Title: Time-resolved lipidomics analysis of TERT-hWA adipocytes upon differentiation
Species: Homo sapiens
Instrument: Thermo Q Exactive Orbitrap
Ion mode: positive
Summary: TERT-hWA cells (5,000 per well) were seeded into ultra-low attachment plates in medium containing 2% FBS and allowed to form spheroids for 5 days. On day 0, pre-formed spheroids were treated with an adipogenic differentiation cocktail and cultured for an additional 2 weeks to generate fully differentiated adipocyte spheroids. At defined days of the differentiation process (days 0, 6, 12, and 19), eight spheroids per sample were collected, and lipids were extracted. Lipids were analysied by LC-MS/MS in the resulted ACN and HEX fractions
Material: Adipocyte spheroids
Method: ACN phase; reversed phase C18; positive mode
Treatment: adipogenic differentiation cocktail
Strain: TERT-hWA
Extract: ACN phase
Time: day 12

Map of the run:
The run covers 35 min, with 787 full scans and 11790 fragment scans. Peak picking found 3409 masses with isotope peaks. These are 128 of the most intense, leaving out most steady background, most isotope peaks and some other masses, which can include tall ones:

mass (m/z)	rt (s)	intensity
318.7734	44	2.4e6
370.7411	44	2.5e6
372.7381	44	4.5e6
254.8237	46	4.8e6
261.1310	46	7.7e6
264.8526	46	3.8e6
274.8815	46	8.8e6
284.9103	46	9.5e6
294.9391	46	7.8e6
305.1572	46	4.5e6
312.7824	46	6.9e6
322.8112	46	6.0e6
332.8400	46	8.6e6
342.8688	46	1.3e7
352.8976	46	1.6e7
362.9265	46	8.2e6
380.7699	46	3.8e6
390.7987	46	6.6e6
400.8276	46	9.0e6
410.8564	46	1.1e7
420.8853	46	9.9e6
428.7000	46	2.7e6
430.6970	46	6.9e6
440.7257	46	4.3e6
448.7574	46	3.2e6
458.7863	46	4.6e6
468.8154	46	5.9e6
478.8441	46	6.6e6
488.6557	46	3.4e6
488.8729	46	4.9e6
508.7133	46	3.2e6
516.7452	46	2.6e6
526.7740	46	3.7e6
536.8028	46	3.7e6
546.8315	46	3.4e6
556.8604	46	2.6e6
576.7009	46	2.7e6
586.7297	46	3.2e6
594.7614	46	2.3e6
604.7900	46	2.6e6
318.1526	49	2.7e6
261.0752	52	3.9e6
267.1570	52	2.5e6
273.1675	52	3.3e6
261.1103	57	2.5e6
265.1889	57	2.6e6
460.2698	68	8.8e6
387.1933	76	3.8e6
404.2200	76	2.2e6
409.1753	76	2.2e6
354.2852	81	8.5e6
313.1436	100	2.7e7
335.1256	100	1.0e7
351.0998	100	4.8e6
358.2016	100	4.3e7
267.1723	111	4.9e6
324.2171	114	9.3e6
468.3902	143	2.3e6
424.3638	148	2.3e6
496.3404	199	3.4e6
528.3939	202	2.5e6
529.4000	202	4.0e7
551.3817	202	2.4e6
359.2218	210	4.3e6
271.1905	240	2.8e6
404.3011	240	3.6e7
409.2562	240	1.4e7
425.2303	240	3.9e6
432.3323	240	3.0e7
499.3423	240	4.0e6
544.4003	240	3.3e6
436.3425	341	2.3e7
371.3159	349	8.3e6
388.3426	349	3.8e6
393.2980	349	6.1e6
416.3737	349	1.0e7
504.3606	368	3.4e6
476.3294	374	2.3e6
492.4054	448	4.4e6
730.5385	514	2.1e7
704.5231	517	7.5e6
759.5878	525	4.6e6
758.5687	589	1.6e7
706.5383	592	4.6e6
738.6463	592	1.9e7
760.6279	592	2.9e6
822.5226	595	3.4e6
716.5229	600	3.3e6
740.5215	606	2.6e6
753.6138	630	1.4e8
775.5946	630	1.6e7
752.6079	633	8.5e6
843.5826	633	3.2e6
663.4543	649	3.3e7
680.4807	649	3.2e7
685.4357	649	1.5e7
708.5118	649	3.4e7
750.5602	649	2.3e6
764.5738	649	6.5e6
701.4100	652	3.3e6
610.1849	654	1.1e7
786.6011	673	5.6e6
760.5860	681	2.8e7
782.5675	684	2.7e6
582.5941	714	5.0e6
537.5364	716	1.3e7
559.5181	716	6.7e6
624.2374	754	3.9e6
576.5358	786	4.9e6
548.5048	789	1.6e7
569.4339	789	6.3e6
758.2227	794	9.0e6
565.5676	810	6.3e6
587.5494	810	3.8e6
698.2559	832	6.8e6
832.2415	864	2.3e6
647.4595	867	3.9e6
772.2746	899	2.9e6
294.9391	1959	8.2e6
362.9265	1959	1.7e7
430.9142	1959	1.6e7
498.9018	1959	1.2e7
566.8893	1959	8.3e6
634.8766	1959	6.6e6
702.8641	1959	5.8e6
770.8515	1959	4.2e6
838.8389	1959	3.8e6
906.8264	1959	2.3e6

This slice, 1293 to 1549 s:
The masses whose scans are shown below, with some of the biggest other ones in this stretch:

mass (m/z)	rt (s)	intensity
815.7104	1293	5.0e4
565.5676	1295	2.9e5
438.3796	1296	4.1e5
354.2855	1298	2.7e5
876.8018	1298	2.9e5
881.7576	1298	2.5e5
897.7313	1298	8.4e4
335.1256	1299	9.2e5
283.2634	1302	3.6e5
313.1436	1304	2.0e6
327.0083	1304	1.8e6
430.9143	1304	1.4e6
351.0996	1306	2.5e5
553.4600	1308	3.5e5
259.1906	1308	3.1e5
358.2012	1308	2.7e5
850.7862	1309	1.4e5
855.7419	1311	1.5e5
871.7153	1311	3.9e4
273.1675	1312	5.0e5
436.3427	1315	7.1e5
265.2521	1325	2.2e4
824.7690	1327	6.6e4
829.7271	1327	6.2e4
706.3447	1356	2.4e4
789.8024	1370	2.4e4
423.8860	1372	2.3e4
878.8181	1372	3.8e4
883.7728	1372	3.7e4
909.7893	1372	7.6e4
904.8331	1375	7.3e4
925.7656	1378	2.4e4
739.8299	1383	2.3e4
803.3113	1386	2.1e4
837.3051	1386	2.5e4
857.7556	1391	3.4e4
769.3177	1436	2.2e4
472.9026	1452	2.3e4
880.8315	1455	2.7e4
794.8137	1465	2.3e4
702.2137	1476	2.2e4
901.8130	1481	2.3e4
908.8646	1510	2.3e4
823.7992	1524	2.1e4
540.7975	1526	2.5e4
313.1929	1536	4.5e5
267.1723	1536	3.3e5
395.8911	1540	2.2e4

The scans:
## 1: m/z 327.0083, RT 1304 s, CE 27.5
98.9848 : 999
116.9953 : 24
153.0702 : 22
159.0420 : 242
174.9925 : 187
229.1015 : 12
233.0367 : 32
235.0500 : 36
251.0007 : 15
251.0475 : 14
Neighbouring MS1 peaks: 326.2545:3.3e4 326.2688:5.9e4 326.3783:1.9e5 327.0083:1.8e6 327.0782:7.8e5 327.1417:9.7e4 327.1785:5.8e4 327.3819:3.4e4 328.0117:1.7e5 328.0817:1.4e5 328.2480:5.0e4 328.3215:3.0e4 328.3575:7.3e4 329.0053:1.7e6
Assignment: Best ion formula, uncertain: C9H19Cl3O4P+.

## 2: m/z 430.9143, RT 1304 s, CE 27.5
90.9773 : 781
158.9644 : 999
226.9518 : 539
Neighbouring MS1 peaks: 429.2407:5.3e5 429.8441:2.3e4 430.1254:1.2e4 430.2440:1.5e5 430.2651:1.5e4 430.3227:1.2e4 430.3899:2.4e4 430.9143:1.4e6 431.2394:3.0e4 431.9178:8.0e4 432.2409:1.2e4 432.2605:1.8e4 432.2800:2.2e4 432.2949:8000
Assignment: Reads as salt cluster ion.

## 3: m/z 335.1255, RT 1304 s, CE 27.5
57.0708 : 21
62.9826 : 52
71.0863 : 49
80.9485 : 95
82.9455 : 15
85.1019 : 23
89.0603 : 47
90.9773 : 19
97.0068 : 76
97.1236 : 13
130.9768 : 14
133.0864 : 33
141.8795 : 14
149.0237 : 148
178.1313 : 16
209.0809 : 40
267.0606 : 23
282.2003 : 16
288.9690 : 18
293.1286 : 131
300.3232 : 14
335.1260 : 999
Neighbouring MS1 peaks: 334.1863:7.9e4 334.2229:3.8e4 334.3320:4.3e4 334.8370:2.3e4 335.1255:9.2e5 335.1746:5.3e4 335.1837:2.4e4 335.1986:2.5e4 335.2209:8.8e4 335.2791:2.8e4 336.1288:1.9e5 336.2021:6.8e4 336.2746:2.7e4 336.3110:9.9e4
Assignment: The ion is C19H20NaO4+. This ion alone may not settle the call.

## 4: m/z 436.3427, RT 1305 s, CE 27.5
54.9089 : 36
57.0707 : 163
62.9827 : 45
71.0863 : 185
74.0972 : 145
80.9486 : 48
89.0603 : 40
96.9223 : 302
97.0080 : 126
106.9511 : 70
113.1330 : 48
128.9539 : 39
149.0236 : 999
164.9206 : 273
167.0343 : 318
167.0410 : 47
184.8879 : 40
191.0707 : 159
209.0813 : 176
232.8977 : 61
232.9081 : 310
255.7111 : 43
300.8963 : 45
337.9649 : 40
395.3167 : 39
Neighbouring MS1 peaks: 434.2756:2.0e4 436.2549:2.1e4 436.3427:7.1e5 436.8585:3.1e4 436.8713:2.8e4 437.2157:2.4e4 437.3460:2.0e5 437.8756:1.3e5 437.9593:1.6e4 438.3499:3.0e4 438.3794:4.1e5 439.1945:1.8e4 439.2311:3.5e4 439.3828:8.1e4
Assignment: [M+NH4]+ of C26H42O4; a weak lead is Diisononyl phthalate, CC(C)CCCCCCOC(=O)c1ccccc1C(=O)OCCCCCCC(C)C or something close to it. Class: Benzene and substituted derivatives.
Peak formulas, by exact mass: m/z 57.0707 C4H9+; m/z 71.0863 C5H11+; m/z 113.1330 C8H17+; m/z 149.0236 C8H5O3+; m/z 167.0343 C8H7O4+; m/z 191.0707 C11H11O3+; m/z 209.0813 C11H13O4+
Candidates for C26H42O4 [M+NH4]+, with the chance of each: 0.26 Diisononyl phthalate, CC(C)CCCCCCOC(=O)c1ccccc1C(=O)OCCCCCCC(C)C; 0.03 3-O-pentadecyl 1-O-propyl benzene-1,3-dicarboxylate, CCCCCCCCCCCCCCCOC(=O)c1cccc(C(=O)OCCC)c1; 0.03 Dinonyl phthalate, CCCCCCCCCOC(=O)c1ccccc1C(=O)OCCCCCCCCC; 0.03 Octyl decyl phthalate, CCCCCCCCCCOC(=O)c1ccccc1C(=O)OCCCCCCCC; 0.65 other

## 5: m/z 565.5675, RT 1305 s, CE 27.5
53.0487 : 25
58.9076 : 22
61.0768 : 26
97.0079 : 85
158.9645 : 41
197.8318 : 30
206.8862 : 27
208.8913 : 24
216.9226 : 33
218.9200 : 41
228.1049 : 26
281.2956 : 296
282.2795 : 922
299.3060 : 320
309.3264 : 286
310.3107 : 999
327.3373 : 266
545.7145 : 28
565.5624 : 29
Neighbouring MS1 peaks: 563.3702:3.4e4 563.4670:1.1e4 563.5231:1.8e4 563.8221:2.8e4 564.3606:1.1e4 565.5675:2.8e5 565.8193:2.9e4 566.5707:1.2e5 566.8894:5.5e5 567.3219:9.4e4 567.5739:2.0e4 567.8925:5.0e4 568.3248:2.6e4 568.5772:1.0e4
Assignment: [M+H]+ of C36H72N2O2; probably N-[2-(hexadecanoylamino)ethyl]octadecanamide, CCCCCCCCCCCCCCCCCC(=O)NCCNC(=O)CCCCCCCCCCCCCCC or a near isomer. Class: Fatty Acyls.
Peak formulas, by exact mass: m/z 281.2956 C18H37N2+; m/z 282.2795 C18H36NO+; m/z 299.3060 C18H39N2O+; m/z 309.3264 C20H41N2+; m/z 310.3107 C20H40NO+; m/z 327.3373 C20H43N2O+; m/z 565.5624 C36H73N2O2+ (precursor)

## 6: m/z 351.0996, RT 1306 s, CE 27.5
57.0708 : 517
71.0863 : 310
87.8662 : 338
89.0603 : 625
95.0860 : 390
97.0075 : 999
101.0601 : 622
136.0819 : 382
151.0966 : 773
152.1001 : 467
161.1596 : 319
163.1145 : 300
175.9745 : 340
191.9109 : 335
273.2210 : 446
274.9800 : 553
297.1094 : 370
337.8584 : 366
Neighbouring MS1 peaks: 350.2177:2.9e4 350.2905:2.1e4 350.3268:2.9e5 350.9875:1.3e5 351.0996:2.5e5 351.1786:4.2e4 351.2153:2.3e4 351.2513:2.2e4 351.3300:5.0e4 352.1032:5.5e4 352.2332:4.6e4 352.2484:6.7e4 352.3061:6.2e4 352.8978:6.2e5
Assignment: The ion is C19H20KO4+. This ion alone may not settle the call. The spectrum may be mixed.

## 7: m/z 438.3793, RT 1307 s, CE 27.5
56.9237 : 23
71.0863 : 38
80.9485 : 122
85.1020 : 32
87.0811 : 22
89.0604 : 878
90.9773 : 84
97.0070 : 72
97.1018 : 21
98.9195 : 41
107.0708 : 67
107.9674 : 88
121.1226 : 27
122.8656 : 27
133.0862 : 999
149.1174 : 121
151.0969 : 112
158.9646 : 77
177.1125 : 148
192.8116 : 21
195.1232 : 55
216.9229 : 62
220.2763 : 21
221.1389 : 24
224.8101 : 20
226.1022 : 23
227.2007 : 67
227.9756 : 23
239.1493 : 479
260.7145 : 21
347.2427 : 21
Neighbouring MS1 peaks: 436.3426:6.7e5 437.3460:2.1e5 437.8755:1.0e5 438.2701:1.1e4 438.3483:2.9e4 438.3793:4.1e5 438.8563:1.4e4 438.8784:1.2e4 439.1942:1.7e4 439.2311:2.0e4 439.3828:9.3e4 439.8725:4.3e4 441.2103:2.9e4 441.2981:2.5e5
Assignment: Ion C23H52NO6+, likely [M+NH4]+ of C23H48O6; structure open. Class: Organooxygen compounds.
Peak formulas, by exact mass: m/z 107.0708 C4H11O3+; m/z 149.1174 C7H17O3+; m/z 151.0969 C6H15O4+; m/z 195.1232 C8H19O5+; m/z 227.2007 C14H27O2+; m/z 239.1493 C10H23O6+
Candidates for C23H48O6 [M+NH4]+, with the chance of each: 0.13 2-[2-[2-[2-(2-tridecoxyethoxy)ethoxy]ethoxy]ethoxy]ethanol, CCCCCCCCCCCCCOCCOCCOCCOCCOCCO; 0.08 CCCCCCCCCCCC(C)OCCOCCOCCOCCOCCO (in silico); 0.03 CCCCCCCC(CCCCC)OCCOCCOCCOCCOCCO; 0.76 other

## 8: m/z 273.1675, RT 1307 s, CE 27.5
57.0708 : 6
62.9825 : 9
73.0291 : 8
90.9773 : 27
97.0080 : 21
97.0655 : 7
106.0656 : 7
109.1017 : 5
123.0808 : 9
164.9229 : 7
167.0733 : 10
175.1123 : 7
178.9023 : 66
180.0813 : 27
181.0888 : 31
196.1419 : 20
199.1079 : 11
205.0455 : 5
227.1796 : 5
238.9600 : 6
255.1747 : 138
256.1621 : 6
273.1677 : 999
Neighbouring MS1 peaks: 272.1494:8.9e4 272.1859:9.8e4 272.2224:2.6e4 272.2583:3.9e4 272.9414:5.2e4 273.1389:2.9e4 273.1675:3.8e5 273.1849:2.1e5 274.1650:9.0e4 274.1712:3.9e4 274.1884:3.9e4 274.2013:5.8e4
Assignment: The ion is C12H26NaO5+. This ion alone may not settle the call. The spectrum may be mixed.

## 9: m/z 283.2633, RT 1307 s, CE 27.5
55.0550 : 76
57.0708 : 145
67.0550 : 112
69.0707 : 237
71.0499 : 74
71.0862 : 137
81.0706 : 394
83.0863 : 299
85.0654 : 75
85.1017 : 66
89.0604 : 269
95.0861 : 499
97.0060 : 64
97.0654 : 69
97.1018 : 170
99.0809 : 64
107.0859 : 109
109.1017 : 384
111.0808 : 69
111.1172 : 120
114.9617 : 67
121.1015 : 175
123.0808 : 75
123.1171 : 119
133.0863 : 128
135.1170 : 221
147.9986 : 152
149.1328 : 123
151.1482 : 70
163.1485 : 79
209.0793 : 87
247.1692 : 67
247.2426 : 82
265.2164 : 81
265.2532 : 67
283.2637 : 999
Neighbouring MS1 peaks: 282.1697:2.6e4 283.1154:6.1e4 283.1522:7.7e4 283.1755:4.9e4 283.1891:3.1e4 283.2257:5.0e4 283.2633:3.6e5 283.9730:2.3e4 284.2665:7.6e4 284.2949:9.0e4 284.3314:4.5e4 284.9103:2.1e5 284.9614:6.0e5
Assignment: Ion C18H35O2+, likely [M+H]+ of C18H34O2; structure open.
Peak formulas, by exact mass: m/z 55.0550 C4H7+; m/z 57.0708 C4H9+; m/z 67.0550 C5H7+; m/z 69.0707 C5H9+; m/z 71.0499 C4H7O+; m/z 71.0862 C5H11+; m/z 81.0706 C6H9+; m/z 83.0863 C6H11+; m/z 85.0654 C5H9O+; m/z 85.1017 C6H13+; m/z 95.0861 C7H11+; m/z 97.0654 C6H9O+; m/z 97.1018 C7H13+; m/z 99.0809 C6H11O+; m/z 107.0859 C8H11+; m/z 109.1017 C8H13+; m/z 111.0808 C7H11O+; m/z 111.1172 C8H15+; m/z 121.1015 C9H13+; m/z 123.0808 C8H11O+; m/z 123.1171 C9H15+; m/z 135.1170 C10H15+; m/z 149.1328 C11H17+; m/z 151.1482 C11H19+; m/z 247.2426 C18H31+; m/z 265.2532 C18H33O+; m/z 283.2637 C18H35O2+ (precursor)

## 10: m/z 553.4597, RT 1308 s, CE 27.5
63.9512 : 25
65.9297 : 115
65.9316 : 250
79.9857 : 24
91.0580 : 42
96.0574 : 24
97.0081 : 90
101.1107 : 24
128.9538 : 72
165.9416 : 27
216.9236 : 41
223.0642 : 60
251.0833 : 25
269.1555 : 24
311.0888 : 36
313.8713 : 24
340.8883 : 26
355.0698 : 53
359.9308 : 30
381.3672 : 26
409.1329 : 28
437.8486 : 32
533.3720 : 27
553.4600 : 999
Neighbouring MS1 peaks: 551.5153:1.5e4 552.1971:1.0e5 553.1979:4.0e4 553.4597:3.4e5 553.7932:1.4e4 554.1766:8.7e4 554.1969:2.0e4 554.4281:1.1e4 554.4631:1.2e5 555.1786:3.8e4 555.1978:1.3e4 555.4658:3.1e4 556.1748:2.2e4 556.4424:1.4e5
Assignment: The ion is C35H62NaO3+. This ion alone may not settle the call.

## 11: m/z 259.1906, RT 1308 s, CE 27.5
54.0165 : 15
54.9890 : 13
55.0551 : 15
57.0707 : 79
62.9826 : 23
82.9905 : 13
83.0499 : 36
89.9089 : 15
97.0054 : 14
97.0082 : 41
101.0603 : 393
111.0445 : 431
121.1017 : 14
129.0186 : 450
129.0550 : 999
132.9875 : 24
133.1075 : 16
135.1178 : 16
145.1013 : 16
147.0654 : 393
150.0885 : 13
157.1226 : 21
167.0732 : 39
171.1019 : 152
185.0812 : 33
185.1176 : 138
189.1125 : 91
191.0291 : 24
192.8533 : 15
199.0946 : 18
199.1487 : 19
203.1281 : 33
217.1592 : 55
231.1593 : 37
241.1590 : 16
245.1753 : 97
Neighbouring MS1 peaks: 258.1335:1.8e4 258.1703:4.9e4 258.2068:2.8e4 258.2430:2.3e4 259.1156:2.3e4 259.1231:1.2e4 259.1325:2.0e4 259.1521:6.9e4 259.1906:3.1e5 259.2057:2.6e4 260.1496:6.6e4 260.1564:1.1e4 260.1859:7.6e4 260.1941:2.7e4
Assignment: Ion C14H27O4+, likely [M+H]+ of C14H26O4; structure open. Class: Fatty Acyls.
Peak formulas, by exact mass: m/z 57.0707 C4H9+; m/z 101.0603 C5H9O2+; m/z 111.0445 C6H7O2+; m/z 129.0550 C6H9O3+; m/z 147.0654 C6H11O4+; m/z 171.1019 C9H15O3+; m/z 185.1176 C10H17O3+; m/z 189.1125 C9H17O4+; m/z 245.1753 C13H25O4+

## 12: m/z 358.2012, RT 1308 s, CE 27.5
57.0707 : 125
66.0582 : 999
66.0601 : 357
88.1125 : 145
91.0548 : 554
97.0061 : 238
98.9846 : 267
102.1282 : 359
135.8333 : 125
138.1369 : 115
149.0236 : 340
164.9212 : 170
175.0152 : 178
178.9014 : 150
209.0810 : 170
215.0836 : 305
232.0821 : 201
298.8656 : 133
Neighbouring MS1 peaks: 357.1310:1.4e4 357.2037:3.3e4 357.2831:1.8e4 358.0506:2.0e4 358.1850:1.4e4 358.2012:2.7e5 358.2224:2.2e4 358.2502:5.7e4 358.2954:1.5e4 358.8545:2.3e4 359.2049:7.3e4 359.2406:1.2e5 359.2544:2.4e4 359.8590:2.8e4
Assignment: Best ion formula, uncertain: C21H28NO4+. This scan alone may not settle the call. Some main peaks are unassigned, so the spectrum may be mixed.

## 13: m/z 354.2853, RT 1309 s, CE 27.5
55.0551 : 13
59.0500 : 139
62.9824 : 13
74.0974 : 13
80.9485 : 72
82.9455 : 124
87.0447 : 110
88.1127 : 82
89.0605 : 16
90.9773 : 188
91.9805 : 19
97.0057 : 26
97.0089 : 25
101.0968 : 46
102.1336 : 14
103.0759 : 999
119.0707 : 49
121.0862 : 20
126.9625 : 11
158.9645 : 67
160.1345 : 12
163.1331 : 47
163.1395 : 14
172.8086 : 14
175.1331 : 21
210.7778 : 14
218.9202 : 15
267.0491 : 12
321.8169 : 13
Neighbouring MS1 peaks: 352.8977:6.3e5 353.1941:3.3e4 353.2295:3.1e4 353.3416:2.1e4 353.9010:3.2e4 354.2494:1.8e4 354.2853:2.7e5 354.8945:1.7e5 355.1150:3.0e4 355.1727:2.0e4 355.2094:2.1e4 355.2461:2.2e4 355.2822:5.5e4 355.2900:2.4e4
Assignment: [M+NH4]+ of C17H36O6; best candidate, uncertain: CCCCOCCOCCOCOCCOCCOCCCC.
Peak formulas, by exact mass: m/z 59.0500 C3H7O+; m/z 87.0447 C4H7O2+; m/z 101.0968 C6H13O+; m/z 103.0759 C5H11O2+; m/z 119.0707 C5H11O3+; m/z 163.1331 C8H19O3+
Candidates for C17H36O6 [M+NH4]+, with the chance of each: 0.61 CCCCOCCOCCOCOCCOCCOCCCC; 0.39 other

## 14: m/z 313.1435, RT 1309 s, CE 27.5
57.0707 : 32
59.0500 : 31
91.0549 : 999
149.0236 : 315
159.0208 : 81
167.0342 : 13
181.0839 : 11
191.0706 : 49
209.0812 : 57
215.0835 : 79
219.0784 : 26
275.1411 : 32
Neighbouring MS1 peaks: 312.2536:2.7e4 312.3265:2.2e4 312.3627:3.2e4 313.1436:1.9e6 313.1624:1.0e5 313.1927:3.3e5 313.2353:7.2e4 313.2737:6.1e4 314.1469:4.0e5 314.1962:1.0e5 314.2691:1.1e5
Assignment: [M+H]+ of C19H20O4; probably Benzyl butyl phthalate, CCCCOC(=O)c1ccccc1C(=O)OCc1ccccc1 or a near isomer. Class: Benzene and substituted derivatives.
Peak formulas, by exact mass: m/z 91.0549 C7H7+; m/z 149.0236 C8H5O3+; m/z 191.0706 C11H11O3+; m/z 209.0812 C11H13O4+

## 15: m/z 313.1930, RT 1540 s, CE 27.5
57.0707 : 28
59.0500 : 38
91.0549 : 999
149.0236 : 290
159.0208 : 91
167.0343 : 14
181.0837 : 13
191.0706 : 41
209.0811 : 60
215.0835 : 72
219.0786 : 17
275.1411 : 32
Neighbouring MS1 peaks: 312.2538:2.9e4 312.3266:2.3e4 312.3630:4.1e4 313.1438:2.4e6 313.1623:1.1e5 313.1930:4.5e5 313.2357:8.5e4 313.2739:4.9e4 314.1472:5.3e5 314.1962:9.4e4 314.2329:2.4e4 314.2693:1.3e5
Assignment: Ranked ion formulas (unconfirmed): C17H30O3P+ 0.41. Fragments with one fitting formula: 91.0549 C7H7+. Often a marker: 91.0549 (benzyl or tropylium); isomers are possible. The spectrum may be mixed.

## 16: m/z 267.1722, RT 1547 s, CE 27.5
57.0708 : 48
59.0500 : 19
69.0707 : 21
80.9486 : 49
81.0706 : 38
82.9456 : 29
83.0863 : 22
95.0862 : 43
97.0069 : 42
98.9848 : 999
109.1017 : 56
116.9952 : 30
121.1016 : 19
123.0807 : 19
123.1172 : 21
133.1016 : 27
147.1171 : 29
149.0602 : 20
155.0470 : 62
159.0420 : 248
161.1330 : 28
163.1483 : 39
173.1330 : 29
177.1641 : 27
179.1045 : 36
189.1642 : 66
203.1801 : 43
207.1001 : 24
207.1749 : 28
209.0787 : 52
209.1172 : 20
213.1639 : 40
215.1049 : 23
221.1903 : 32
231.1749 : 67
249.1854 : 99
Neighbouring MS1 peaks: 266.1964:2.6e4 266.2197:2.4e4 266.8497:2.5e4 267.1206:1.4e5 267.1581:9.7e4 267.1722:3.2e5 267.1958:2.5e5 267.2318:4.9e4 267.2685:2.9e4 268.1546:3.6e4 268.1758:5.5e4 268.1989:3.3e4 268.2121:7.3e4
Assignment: [M+H]+ of C12H27O4P; probably Tributyl phosphate, CCCCOP(=O)(OCCCC)OCCCC or a near isomer. Class: Organic phosphoric acids and derivatives. The spectrum may be mixed.
Peak formulas, by exact mass: m/z 57.0708 C4H9+; m/z 95.0862 C7H11+; m/z 98.9848 H4O4P+; m/z 109.1017 C8H13+; m/z 155.0470 C4H12O4P+
Candidates for C12H27O4P [M+H]+, with the chance of each: 0.38 Tributyl phosphate, CCCCOP(=O)(OCCCC)OCCCC; 0.04 Triisobutyl phosphate, CC(C)COP(=O)(OCC(C)C)OCC(C)C; 0.58 other

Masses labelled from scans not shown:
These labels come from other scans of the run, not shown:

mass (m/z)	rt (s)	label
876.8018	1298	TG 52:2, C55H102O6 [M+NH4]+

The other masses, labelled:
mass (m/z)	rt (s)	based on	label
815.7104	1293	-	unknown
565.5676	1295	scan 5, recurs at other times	likely N-[2-(hexadecanoylamino)ethyl]octadecanamide or an isomer, C36H72N2O2 [M+H]+, usually a lab contaminant (perhaps background, or a peak's tail)
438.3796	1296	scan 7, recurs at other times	probably C23H48O6 [M+NH4]+ (perhaps background, or a peak's tail)
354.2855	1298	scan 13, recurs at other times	tentatively CCCCOCCOCCOCOCCOCCOCCCC, C17H36O6 [M+NH4]+, usually a lab contaminant (perhaps background, or a peak's tail)
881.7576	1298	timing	probably [M+Na]+ of the molecule that gives 876.8018 (TG 52:2)
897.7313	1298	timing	probably [M+K]+ of the molecule that gives 876.8018 (TG 52:2)
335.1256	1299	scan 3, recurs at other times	probably C19H20NaO4+ (perhaps background, or a peak's tail)
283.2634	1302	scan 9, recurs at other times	probably C18H34O2 [M+H]+ (perhaps background, or a peak's tail)
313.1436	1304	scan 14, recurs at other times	likely Benzyl butyl phthalate or an isomer, C19H20O4 [M+H]+, usually a lab contaminant (perhaps background, or a peak's tail)
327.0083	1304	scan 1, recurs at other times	tentatively C9H19Cl3O4P+ (perhaps background, or a peak's tail)
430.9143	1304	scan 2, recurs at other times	probably a salt cluster ion (perhaps background, or a peak's tail)
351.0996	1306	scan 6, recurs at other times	probably C19H20KO4+ (the spectrum may be mixed) (perhaps background, or a peak's tail)
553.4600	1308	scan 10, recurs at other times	probably C35H62NaO3+ (perhaps background, or a peak's tail)
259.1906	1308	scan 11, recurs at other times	probably C14H26O4 [M+H]+ (perhaps background, or a peak's tail)
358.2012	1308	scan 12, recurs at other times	tentatively C21H28NO4+ (the spectrum may be mixed) (perhaps background, or a peak's tail)
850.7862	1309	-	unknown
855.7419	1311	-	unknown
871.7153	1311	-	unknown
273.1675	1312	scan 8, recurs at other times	probably C12H26NaO5+ (the spectrum may be mixed) (perhaps background, or a peak's tail)
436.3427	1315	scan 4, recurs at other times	tentatively Diisononyl phthalate or an isomer, C26H42O4 [M+NH4]+, usually a lab contaminant (perhaps background, or a peak's tail)
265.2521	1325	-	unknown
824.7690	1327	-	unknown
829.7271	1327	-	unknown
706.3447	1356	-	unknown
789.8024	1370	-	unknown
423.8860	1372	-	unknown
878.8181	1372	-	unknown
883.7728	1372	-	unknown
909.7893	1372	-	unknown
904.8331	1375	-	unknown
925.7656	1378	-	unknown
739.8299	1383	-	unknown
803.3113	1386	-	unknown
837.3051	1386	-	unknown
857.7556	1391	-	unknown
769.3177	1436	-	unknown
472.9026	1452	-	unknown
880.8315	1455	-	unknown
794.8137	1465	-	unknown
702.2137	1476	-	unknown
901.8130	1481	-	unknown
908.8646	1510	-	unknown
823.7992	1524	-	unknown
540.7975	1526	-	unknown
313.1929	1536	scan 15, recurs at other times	unknown (perhaps background, or a peak's tail)
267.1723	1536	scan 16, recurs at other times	likely Tributyl phosphate or an isomer, C12H27O4P [M+H]+ (the spectrum may be mixed), usually a lab contaminant (perhaps background, or a peak's tail)
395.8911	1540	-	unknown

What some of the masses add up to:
- At 1298 s, 3 masses probably come from one molecule, TG 52:2 (C55H102O6): 876.8018 [M+NH4]+, 881.7576 [M+Na]+ and 897.7313 [M+K]+.